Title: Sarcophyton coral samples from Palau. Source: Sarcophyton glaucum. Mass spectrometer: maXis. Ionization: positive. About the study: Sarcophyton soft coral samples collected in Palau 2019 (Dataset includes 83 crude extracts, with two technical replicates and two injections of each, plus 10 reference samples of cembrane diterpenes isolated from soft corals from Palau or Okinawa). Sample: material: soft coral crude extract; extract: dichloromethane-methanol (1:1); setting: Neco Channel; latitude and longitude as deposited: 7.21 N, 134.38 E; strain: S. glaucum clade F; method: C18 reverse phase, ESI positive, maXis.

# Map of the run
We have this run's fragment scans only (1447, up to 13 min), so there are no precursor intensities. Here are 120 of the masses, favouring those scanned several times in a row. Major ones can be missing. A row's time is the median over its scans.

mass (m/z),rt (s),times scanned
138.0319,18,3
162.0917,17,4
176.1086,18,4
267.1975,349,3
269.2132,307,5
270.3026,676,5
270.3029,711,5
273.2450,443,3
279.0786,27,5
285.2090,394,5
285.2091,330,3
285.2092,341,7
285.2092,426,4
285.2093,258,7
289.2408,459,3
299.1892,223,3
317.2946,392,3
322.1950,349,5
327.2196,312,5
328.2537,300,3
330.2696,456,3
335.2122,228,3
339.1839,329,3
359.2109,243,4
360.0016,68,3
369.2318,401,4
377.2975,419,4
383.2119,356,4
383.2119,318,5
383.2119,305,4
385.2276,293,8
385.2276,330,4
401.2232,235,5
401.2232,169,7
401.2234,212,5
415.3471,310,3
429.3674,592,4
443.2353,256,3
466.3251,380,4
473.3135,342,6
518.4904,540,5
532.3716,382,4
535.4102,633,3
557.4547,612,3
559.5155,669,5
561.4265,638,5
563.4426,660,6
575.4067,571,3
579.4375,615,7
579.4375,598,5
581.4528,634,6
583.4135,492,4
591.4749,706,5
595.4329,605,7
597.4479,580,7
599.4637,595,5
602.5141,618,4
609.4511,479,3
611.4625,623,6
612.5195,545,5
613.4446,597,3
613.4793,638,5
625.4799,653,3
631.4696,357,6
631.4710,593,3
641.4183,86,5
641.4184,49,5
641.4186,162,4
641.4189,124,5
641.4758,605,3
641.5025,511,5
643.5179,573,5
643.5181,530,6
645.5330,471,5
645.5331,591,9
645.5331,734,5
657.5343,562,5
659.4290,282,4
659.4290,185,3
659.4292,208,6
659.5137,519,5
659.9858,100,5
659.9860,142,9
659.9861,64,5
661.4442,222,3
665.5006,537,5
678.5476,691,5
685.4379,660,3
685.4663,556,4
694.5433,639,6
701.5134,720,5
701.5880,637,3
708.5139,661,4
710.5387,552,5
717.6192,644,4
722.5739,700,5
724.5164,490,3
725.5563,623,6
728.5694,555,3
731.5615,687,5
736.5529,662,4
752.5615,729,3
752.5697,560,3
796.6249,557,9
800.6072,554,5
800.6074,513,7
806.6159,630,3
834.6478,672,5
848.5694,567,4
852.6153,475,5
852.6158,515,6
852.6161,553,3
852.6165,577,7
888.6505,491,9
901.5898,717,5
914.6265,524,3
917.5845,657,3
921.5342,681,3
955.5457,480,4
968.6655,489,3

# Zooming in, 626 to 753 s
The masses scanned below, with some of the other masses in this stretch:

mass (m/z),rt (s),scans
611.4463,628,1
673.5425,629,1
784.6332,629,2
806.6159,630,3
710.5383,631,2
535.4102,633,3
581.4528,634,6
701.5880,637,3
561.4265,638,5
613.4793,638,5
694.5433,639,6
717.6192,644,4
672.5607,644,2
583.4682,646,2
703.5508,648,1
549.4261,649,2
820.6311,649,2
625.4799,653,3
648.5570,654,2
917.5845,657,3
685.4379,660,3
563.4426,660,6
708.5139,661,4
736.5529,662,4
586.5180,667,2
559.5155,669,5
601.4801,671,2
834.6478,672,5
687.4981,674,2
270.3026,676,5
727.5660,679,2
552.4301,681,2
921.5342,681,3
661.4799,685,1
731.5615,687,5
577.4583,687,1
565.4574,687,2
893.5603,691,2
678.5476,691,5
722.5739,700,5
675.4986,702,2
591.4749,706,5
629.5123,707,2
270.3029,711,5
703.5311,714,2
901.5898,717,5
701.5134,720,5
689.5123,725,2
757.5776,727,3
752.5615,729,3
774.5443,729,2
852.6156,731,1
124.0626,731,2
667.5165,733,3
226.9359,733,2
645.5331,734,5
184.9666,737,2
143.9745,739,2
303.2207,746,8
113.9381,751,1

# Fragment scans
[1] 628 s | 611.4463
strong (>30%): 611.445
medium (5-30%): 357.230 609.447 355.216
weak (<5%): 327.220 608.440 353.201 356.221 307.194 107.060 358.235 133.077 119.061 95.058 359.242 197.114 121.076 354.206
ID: Low-mass fragments fit 121.076 C7H9N2+, 119.061 C7H7N2+.

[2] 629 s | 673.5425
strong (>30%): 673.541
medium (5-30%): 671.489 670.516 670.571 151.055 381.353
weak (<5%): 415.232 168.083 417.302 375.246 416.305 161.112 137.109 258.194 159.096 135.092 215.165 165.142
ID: Best ion formula, uncertain: C42H73O6+. A better scan would help confirm this.

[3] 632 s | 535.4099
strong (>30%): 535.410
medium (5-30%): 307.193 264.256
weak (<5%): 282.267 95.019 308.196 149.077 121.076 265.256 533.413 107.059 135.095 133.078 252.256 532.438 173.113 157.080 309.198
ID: Low-mass fragments fit 121.076 C7H9N2+.

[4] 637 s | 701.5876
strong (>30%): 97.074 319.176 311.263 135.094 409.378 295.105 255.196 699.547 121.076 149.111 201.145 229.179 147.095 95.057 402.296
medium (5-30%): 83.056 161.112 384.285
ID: Low-mass fragments fit 121.076 C7H9N2+.

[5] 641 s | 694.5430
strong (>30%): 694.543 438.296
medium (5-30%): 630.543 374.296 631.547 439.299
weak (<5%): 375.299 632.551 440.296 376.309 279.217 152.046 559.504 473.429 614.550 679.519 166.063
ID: Likely inorganic or metal-containing ion. A better scan would help confirm this. Confidence 0.75.

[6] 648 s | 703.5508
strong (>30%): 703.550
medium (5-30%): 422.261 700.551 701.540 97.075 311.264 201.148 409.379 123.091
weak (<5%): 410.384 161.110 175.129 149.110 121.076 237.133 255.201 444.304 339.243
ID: Low-mass fragments fit 123.091 C7H11N2+, 121.076 C7H9N2+.

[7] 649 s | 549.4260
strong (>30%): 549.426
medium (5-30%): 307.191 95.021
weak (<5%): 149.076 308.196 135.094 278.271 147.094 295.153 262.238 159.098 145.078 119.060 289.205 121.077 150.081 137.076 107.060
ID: Low-mass fragments fit 119.060 C7H7N2+, 107.060 C6H7N2+.

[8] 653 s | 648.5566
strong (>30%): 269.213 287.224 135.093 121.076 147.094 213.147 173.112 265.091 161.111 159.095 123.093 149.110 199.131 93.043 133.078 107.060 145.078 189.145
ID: Low-mass fragments fit 121.076 C7H9N2+.

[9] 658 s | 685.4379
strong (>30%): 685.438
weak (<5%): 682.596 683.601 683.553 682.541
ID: Ion formula C42H63NaO4P+; adduct and structure open. This ion alone may not settle the call.

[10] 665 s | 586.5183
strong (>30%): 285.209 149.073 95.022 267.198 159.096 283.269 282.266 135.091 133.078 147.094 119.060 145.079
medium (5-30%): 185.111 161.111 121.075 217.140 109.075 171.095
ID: Low-mass fragments fit 135.091 C8H11N2+, 119.060 C7H7N2+.

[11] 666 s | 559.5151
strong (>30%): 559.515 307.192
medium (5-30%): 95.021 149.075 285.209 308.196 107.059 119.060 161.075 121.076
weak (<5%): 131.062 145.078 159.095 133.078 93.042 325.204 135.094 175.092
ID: Low-mass fragments fit 121.076 C7H9N2+, 119.060 C7H7N2+.

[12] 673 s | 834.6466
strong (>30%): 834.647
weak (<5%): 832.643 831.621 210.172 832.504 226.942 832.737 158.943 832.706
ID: Best ion formula, uncertain: C47H89NNaO9+. This ion alone may not settle the call.

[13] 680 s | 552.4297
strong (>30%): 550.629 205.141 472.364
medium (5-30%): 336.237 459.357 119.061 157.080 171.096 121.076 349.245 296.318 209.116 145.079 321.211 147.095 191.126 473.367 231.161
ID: Low-mass fragments fit 121.076 C7H9N2+, 119.061 C7H7N2+.

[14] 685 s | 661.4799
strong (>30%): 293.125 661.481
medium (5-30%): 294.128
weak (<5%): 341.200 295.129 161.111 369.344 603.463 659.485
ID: Tentative formulas, best first: C38H65N2O7+ 0.27.

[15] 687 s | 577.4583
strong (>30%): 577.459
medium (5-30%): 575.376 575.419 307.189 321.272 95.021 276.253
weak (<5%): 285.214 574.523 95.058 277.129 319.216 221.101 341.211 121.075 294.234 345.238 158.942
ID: Unassigned.

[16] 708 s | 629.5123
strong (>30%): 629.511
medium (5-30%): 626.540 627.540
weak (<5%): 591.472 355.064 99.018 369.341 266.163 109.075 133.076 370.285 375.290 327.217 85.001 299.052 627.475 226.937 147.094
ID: Likely inorganic or metal-containing ion. A better scan would help confirm this. Confidence 0.78.

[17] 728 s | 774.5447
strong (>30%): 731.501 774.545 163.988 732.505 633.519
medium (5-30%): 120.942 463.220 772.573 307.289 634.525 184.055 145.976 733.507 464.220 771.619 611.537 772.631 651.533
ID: A weak lead: PE O-38:5, C43H78NO7P, [M+Na]+. This ion alone may not settle the call. Confidence 0.52.
Peak assignments:
  611.537 C39H72NaO3+
  633.519 C41H70NaO3+
  731.501 C41H73NaO7P+
  732.505 C41H74NaO7P+•
  774.545 precursor

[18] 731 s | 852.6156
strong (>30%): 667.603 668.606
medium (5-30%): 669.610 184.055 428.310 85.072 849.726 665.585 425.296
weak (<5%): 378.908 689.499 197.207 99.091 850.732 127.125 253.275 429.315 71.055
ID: Best ion formula, uncertain: C48H87NO9P+. Confidence 0.52.
Peak assignments:
  667.603 C45H79O3+

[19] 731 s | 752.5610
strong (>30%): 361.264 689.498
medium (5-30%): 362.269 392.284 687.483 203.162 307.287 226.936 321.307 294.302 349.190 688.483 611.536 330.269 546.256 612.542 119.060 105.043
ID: Comes out with scan 17, and together they fit one molecule, C43H78NO7P, as [M+Na]+ there and [M+H]+ here. So this ion is probably C43H79NO7P+.

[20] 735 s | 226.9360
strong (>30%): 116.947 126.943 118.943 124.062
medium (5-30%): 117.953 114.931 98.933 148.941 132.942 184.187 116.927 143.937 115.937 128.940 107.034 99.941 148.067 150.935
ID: Likely inorganic or metal-containing ion. Confidence 0.80.

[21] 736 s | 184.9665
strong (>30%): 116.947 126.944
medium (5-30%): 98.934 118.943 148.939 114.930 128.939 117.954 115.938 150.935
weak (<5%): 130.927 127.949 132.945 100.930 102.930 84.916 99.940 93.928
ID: Likely inorganic or metal-containing ion. Confidence 0.80.

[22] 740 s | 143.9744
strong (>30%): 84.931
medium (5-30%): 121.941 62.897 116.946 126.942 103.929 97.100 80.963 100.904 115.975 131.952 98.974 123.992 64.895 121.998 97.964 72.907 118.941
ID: Likely inorganic or metal-containing ion. Confidence 0.80.

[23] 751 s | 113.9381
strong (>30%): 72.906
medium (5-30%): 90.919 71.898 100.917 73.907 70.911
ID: Likely inorganic or metal-containing ion. Confidence 0.80.

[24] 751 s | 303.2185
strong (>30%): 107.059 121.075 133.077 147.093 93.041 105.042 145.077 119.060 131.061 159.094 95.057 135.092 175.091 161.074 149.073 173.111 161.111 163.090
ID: Low-mass fragments fit 135.092 C8H11N2+, 119.060 C7H7N2+.

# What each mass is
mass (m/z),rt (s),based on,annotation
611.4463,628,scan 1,unknown
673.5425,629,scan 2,tentatively C42H73O6+
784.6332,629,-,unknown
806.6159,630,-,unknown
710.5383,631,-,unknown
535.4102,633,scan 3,unknown
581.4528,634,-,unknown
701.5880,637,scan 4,unknown
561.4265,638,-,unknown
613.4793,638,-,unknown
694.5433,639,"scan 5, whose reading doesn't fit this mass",unknown
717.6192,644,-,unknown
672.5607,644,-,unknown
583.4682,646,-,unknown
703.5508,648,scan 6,unknown
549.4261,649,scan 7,unknown
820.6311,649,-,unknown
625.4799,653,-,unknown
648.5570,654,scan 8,unknown
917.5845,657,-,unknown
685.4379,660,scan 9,probably C42H63NaO4P+
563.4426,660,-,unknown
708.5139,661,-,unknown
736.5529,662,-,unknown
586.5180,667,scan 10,unknown
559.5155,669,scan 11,unknown
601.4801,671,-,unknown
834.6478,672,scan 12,tentatively C47H89NNaO9+
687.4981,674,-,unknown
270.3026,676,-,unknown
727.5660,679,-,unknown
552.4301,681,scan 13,unknown
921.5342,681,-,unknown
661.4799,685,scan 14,unknown
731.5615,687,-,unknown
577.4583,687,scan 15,unknown
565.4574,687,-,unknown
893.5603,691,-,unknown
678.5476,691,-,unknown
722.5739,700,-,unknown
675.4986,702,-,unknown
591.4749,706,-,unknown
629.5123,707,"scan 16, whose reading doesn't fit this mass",unknown
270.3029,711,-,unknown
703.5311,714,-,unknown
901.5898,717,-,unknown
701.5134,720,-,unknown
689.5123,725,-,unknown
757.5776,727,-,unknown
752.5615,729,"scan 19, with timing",probably [M+H]+ of the molecule that gives 774.5443 (tentatively PE O-38:5)
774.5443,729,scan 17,"tentatively PE O-38:5, C43H78NO7P [M+Na]+"
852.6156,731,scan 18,tentatively C48H87NO9P+
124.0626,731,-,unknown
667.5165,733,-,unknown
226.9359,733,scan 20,probably an inorganic or metal-containing ion
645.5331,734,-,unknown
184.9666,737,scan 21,probably an inorganic or metal-containing ion
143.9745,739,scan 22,probably an inorganic or metal-containing ion
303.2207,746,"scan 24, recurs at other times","unknown (perhaps background, or a peak's tail)"
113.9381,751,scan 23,probably an inorganic or metal-containing ion

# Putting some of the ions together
- At 729 s, 2 masses probably come from one molecule, tentatively PE O-38:5 (C43H78NO7P): 774.5443 [M+Na]+ and 752.5615 [M+H]+.